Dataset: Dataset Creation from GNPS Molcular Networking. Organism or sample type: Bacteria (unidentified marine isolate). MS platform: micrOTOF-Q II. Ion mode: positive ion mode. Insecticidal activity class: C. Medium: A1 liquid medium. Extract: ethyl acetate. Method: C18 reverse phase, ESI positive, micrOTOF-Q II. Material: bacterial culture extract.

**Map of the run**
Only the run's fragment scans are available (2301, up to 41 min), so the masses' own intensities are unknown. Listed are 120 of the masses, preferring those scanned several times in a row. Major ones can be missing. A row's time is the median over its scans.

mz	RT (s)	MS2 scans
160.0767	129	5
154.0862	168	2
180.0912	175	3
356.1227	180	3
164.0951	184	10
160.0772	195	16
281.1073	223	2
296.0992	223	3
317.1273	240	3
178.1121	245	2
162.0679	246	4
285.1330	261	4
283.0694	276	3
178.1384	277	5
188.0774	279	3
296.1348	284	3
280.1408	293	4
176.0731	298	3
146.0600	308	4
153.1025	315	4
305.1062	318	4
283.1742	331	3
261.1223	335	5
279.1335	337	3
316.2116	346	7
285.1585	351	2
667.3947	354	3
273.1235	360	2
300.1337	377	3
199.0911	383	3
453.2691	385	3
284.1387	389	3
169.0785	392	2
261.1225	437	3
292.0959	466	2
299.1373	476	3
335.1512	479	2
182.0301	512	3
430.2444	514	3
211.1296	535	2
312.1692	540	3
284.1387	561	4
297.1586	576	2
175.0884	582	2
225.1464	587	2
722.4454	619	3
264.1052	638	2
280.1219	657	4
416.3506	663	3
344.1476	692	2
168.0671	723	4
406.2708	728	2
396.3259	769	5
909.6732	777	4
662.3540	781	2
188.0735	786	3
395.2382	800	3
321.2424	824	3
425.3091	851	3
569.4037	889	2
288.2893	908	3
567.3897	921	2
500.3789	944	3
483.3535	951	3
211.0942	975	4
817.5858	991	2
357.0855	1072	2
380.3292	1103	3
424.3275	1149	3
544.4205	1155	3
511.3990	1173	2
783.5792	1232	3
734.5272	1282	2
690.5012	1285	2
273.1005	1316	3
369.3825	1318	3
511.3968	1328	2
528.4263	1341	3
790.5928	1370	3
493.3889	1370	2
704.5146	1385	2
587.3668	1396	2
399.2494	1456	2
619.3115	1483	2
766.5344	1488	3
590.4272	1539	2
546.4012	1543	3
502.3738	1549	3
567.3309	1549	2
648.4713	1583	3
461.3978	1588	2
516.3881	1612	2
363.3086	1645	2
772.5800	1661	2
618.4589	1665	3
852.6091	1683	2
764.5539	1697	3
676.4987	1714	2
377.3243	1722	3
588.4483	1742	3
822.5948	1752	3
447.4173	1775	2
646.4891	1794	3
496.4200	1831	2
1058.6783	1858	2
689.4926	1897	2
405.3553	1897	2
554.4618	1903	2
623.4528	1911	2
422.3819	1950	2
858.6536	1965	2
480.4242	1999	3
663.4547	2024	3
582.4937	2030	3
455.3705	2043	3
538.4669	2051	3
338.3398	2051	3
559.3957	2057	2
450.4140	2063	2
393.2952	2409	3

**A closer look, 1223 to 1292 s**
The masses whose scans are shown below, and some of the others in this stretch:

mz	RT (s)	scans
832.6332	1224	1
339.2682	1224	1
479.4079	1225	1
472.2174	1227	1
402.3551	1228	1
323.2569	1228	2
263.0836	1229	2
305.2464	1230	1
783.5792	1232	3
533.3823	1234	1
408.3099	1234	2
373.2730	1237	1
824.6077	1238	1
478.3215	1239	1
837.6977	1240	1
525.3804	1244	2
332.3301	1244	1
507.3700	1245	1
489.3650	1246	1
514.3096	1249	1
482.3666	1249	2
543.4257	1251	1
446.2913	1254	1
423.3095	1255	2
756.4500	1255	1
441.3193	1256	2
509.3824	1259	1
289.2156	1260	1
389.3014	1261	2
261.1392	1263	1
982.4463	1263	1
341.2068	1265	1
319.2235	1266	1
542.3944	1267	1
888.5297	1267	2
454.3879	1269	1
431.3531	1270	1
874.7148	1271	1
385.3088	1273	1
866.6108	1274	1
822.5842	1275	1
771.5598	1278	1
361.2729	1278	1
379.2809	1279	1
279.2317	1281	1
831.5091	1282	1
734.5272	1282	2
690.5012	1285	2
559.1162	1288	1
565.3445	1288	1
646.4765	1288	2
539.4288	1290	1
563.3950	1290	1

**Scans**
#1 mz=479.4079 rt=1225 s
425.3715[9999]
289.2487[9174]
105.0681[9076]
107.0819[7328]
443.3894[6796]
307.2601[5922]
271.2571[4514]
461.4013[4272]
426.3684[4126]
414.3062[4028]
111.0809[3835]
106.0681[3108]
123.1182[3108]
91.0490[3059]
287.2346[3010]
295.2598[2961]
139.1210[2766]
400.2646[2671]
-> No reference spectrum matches. Formula: undetermined. Losses from the precursor: 3 H2O to 425.3715.

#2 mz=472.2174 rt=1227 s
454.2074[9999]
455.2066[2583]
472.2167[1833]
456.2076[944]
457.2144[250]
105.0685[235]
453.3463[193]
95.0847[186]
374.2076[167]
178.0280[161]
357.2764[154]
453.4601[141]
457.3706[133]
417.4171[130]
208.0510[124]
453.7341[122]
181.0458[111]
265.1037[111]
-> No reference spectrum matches. Tentative formulas, best first: C26H34NO5S+, score 0.23. Losses from the precursor: H2O to 454.2074.

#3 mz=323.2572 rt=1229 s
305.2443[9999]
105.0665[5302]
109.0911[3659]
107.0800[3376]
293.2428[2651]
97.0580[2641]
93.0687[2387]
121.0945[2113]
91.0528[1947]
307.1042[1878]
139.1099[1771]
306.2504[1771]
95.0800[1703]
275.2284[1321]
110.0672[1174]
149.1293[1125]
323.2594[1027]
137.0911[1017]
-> Tentative composition C20H35O3+. Some main peaks are unassigned, so the spectrum may be mixed.

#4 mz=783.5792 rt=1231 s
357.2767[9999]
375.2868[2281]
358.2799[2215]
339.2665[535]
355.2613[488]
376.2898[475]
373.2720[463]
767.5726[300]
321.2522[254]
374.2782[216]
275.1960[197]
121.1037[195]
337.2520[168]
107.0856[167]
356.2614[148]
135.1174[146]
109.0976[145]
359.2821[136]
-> Tentatively CC(CCC(=O)O)C1CCC2C3C(O)CC4CC(OC(=O)CCC(C)C5CCC6C7C(O)CC8CC(O)CCC8(C)C7CC(O)C56C)CCC4(C)C3CCC12C or a related isomer (C48H78O8, [M+H]+). Estimated probability 0.51.
Fragment ions:
339.2665 = C24H35O+
355.2613 = C24H35O2+
357.2767 = C24H37O2+
373.2720 = C24H37O3+
375.2868 = C24H39O3+
Chance of each structure for C48H78O8 [M+H]+:
CC(CCC(=O)O)C1CCC2C3C(O)CC4CC(OC(=O)CCC(C)C5CCC6C7C(O)CC8CC(O)CCC8(C)C7CC(O)C56C)CCC4(C)C3CCC12C: 0.38
CC(CCC(=O)OC1CCC2(C)C(C1)CC(O)C1C2CC(O)C2(C)C(C(C)CCC(=O)O)CCC12)C1CCC2C3CCC4CC(O)CCC4(C)C3CC(O)C12C: 0.10
CC(CCC(=O)OC1CCC2(C)C(C1)CC(O)C1C2CC(O)C2(C)C(C(C)CCC(=O)O)CCC12)C1CCC2C3C(O)CC4CC(O)CCC4(C)C3CCC12C: 0.07
none of these: 0.45

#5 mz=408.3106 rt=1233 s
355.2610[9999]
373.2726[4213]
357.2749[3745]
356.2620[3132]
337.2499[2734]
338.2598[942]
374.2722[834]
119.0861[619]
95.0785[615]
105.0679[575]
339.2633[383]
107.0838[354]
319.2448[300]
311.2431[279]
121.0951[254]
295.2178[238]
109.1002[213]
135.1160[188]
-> [M+NH4]+ of C24H38O4; best candidate, uncertain: 3a,7k-chenodeoxy-cholic-acid, CC(CCC(=O)O)C1CCC2C3C(=O)CC4CC(O)CCC4(C)C3CCC12C. Estimated probability 0.60.
Fragment ions:
105.0679 = C8H9+
119.0861 = C9H11+
337.2499 = C24H33O+
355.2610 = C24H35O2+ (loss of 2 H2O + NH3)
373.2726 = C24H37O3+ (loss of H2O + NH3)
Chance of each structure for C24H38O4 [M+NH4]+:
3a,7k-chenodeoxy-cholic-acid, CC(CCC(=O)O)C1CCC2C3C(=O)CC4CC(O)CCC4(C)C3CCC12C: 0.60
12alpha-hydroxy-3-oxo-5beta-cholan-24-oate, CC(CCC(=O)O)C1CCC2C3CCC4CC(=O)CCC4(C)C3CC(O)C12C: 0.17
CC(CCC(=O)O)C1CCC2C3CC(=O)C4CC(O)CCC4(C)C3CCC12C: 0.05
none of these: 0.18

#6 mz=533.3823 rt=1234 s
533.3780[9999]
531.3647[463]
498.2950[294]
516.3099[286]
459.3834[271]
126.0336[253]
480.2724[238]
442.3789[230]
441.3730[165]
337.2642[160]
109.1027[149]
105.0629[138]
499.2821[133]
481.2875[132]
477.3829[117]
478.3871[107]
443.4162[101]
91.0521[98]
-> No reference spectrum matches. Formula: undetermined. Losses from the precursor: C2H2O3 to 459.3834.

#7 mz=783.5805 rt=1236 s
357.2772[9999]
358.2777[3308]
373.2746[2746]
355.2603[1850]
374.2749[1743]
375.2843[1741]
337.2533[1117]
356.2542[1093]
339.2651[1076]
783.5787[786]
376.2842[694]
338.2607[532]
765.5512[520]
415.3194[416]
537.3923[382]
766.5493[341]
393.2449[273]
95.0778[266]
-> Tentatively CC(CCC(=O)O)C1CCC2C3C(O)CC4CC(OC(=O)CCC(C)C5CCC6C7C(O)CC8CC(O)CCC8(C)C7CC(O)C56C)CCC4(C)C3CCC12C or a related isomer (C48H78O8, [M+H]+). Estimated probability 0.51.
Fragment ions:
339.2651 = C24H35O+
355.2603 = C24H35O2+
357.2772 = C24H37O2+
373.2746 = C24H37O3+
375.2843 = C24H39O3+
415.3194 = C27H43O3+
783.5787 = C48H79O8+ precursor
Chance of each structure for C48H78O8 [M+H]+:
CC(CCC(=O)O)C1CCC2C3C(O)CC4CC(OC(=O)CCC(C)C5CCC6C7C(O)CC8CC(O)CCC8(C)C7CC(O)C56C)CCC4(C)C3CCC12C: 0.38
CC(CCC(=O)OC1CCC2(C)C(C1)CC(O)C1C2CC(O)C2(C)C(C(C)CCC(=O)O)CCC12)C1CCC2C3CCC4CC(O)CCC4(C)C3CC(O)C12C: 0.10
CC(CCC(=O)OC1CCC2(C)C(C1)CC(O)C1C2CC(O)C2(C)C(C(C)CCC(=O)O)CCC12)C1CCC2C3C(O)CC4CC(O)CCC4(C)C3CCC12C: 0.07
none of these: 0.45

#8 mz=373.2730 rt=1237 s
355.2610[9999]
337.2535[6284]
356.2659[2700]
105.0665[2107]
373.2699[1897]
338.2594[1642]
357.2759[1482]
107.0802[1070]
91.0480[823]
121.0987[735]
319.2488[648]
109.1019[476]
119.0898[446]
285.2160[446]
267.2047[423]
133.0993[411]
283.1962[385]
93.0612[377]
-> Comes out with scan 5, and the two masses fit one molecule, C24H38O4, as [M+NH4]+ there and [M+H-H2O]+ here. The ion is then C24H37O3+.
Fragment ions:
109.1019 = C8H13+
133.0993 = C10H13+
337.2535 = C24H33O+ (loss of 2 H2O)
355.2610 = C24H35O2+ (loss of H2O)
373.2699 = C24H37O3+ precursor

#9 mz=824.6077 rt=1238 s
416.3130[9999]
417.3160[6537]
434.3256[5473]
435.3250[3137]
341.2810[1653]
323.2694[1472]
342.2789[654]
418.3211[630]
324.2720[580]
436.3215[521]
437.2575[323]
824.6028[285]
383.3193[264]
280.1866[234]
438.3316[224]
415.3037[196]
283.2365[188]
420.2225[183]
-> Tentative composition C50H82NO8+. Another ion of the same compound would help confirm this. Estimated probability 0.68.
Fragment ions:
323.2694 = C24H35+
341.2810 = C24H37O+
342.2789 = C23H36NO+
416.3130 = C26H42NO3+
434.3256 = C26H44NO4+
824.6028 = C50H82NO8+ precursor

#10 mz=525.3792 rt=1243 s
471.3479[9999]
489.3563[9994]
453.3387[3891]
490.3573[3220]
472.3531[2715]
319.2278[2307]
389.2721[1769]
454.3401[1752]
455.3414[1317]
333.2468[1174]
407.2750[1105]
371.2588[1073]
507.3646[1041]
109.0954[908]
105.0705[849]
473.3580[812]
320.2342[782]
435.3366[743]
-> Likely formula C30H52O7 ([M+H]+, ion C30H53O7+). Estimated probability 0.84.
Fragment ions:
105.0705 = C8H9+
319.2278 = C20H31O3+
407.2750 = C24H39O5+
453.3387 = C30H45O3+
471.3479 = C30H47O4+ (loss of 3 H2O)
489.3563 = C30H49O5+ (loss of 2 H2O)
507.3646 = C30H51O6+ (loss of H2O)

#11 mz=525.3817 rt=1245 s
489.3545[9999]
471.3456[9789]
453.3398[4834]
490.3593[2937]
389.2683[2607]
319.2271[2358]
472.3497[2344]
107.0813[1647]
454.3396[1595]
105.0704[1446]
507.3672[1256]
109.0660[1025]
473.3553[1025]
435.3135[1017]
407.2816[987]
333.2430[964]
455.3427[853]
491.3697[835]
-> Likely formula C30H52O7 ([M+H]+, ion C30H53O7+). Estimated probability 0.84.
Fragment ions:
105.0704 = C8H9+
109.0660 = C7H9O+
319.2271 = C20H31O3+
333.2430 = C21H33O3+
407.2816 = C24H39O5+
435.3135 = C26H43O5+ (loss of C4H10O2)
471.3456 = C30H47O4+ (loss of 3 H2O)
489.3545 = C30H49O5+ (loss of 2 H2O)
507.3672 = C30H51O6+ (loss of H2O)

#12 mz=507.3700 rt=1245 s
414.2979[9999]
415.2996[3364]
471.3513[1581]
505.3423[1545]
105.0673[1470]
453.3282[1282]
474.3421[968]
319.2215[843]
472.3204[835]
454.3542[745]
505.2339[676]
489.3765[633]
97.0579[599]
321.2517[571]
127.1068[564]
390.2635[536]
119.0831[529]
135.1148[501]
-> Tentative composition C30H51O6+. Another ion of the same compound would help confirm this. Estimated probability 0.87.
Fragment ions:
119.0831 = C9H11+
135.1148 = C10H15+
319.2215 = C20H31O3+

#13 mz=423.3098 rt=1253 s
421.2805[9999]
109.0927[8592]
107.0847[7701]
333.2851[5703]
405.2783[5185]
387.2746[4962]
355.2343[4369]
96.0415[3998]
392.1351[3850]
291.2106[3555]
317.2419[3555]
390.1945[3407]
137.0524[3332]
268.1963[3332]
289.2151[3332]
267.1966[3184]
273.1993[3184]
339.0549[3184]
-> Tentative composition C25H43O5+. A better scan would help confirm this. Some main peaks are unassigned, so the spectrum may be mixed.

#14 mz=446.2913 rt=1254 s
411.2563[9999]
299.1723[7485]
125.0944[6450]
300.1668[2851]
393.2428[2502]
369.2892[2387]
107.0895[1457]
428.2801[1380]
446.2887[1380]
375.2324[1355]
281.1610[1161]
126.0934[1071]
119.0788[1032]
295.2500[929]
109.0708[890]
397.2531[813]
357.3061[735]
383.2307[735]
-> Tentative composition C26H40NO5+. Estimated probability 0.58.
Fragment ions:
125.0944 = C8H13O+
375.2324 = C26H31O2+
393.2428 = C26H33O3+ (loss of 2 H2O + NH3)
428.2801 = C26H38NO4+ (loss of H2O)
446.2887 = C26H40NO5+ precursor

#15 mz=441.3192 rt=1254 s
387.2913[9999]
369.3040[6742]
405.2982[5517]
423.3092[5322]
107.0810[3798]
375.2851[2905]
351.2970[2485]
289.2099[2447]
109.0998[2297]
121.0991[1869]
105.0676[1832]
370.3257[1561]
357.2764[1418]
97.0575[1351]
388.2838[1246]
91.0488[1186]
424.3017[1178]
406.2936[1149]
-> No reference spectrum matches. Formula: undetermined. Losses from the precursor: H2O to 423.3092, 2 H2O to 405.2982.

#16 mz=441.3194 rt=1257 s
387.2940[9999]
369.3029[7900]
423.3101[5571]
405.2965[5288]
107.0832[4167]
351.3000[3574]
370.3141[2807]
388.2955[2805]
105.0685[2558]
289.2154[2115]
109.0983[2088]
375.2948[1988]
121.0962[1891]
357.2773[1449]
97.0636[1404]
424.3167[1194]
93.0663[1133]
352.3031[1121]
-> Tentative composition C25H45O6+. Another ion of the same compound would help confirm this.

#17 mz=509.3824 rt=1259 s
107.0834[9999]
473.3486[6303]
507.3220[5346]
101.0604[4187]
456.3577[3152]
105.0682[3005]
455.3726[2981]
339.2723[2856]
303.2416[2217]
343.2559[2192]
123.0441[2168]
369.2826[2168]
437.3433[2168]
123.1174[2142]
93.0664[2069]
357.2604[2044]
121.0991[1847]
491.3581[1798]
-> Tentative composition C30H53O6+. Another ion of the same compound would help confirm this.

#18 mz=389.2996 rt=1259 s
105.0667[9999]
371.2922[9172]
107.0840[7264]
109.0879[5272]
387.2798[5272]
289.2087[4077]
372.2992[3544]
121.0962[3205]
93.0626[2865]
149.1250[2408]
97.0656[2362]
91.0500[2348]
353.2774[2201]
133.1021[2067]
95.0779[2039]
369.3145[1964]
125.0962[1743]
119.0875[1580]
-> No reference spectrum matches. Tentative formulas, best first: C20H41N2O5+, score 0.81. Top candidate: [M+H]+ of C20H40N2O5. Assuming C20H41N2O5+: assigned ions: 371.2922 C20H39N2O4+, 353.2774 C20H37N2O3+, 289.2087 C14H29N2O4+, 133.1021 C10H13+, 125.0962 C8H13O+, 121.0962 C4H13N2O2+, 107.0840 C8H11+, 105.0667 C3H9N2O2+, 97.0656 C6H9O+, 91.0500 C2H7N2O2+. Losses from the precursor: 2 H2O to 353.2774.

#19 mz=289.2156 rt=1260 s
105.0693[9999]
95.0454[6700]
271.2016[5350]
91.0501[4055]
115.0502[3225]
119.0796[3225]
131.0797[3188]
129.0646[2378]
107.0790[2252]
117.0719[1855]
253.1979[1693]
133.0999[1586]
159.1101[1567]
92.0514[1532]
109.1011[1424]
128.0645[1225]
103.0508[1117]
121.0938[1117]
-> Composition C19H29O2+; not identified further. Some main peaks are unassigned, so the spectrum may be mixed.

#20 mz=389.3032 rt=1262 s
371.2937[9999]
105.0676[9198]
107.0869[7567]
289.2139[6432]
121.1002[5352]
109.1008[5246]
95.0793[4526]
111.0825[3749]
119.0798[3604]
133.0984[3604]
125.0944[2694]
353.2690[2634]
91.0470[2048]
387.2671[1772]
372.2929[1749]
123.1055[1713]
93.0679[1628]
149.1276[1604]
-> Tentative composition C25H41O3+. Estimated probability 0.80.
Fragment ions:
93.0679 = C7H9+
105.0676 = C8H9+
107.0869 = C8H11+
109.1008 = C8H13+
121.1002 = C9H13+
125.0944 = C8H13O+
289.2139 = C19H29O2+
371.2937 = C25H39O2+ (loss of H2O)

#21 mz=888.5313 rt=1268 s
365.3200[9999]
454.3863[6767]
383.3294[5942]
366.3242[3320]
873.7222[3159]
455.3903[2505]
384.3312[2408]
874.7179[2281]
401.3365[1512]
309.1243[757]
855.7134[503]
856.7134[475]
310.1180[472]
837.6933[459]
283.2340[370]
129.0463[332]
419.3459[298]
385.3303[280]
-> Tentative composition C45H78NO16+. Estimated probability 0.53.
Fragment ions:
309.1243 = C23H17O+
365.3200 = C27H41+
383.3294 = C27H43O+
401.3365 = C27H45O2+
454.3863 = C27H52NO4+

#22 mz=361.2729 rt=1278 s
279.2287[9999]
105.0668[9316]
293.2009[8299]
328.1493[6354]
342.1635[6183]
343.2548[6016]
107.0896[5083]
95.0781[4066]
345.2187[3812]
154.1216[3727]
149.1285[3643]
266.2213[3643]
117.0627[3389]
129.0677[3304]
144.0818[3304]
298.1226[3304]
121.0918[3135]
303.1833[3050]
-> Tentative composition C23H37O3+. Another ion of the same compound would help confirm this. Some main peaks are unassigned, so the spectrum may be mixed.

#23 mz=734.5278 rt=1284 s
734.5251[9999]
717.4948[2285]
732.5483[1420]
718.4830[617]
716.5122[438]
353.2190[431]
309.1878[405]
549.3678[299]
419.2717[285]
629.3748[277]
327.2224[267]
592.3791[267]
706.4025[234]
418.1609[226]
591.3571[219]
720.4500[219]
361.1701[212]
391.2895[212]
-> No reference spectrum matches. Formula: undetermined. Losses from the precursor: NH3 to 717.4948, H2O to 716.5122.

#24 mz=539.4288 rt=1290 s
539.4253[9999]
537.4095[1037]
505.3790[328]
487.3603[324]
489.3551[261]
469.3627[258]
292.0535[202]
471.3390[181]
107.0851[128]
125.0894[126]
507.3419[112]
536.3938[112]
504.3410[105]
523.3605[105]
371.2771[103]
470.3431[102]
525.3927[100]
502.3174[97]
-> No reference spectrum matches. Formula: undetermined.

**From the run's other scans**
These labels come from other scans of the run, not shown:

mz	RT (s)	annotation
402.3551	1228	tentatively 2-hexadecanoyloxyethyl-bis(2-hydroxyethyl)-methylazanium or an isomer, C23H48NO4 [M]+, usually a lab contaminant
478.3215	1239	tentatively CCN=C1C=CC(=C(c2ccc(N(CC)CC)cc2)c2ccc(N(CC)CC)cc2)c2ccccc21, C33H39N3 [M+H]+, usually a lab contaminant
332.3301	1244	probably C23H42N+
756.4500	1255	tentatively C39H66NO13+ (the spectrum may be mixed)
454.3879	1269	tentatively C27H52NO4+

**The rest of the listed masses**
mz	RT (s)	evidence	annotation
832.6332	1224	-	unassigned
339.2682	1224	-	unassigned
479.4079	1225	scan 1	unassigned
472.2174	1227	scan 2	unassigned
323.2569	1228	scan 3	tentatively C20H35O3+ (the spectrum may be mixed)
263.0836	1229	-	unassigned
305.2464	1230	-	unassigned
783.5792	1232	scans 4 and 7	tentatively CC(CCC(=O)O)C1CCC2C3C(O)CC4CC(OC(=O)CCC(C)C5CCC6C7C(O)CC8CC(O)CCC8(C)C7CC(O)C56C)CCC4(C)C3CCC12C or an isomer, C48H78O8 [M+H]+
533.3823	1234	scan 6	unassigned
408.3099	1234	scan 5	tentatively 3a,7k-chenodeoxy-cholic-acid, C24H38O4 [M+NH4]+
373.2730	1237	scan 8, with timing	probably [M+H-H2O]+ of the molecule that gives 408.3099 (tentatively 3a,7k-chenodeoxy-cholic-acid)
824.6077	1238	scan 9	tentatively C50H82NO8+
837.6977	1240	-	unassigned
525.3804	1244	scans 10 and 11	probably C30H52O7 [M+H]+
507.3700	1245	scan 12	tentatively C30H51O6+
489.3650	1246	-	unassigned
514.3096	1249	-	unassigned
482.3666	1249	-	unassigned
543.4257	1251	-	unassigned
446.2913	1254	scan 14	tentatively C26H40NO5+
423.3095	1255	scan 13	tentatively C25H43O5+ (the spectrum may be mixed)
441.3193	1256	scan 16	tentatively C25H45O6+
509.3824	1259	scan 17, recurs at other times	tentatively C30H53O6+ (perhaps background, or a peak's tail)
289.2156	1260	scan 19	probably C19H29O2+ (the spectrum may be mixed)
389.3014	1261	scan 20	tentatively C25H41O3+
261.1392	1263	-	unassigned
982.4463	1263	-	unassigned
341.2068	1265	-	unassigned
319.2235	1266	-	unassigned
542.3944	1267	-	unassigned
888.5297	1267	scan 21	tentatively C45H78NO16+
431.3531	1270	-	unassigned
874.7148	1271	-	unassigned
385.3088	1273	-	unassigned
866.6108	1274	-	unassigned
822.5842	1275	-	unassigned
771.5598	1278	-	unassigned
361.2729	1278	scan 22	tentatively C23H37O3+ (the spectrum may be mixed)
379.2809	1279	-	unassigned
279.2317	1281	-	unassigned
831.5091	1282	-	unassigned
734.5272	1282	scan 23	unassigned
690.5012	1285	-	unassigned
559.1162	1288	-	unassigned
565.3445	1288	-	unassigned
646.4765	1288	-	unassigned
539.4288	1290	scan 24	unassigned
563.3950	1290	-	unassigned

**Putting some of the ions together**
- At 1234 s, 2 masses probably come from one molecule, tentatively 3a,7k-chenodeoxy-cholic-acid (C24H38O4): 408.3099 [M+NH4]+ and 373.2730 [M+H-H2O]+.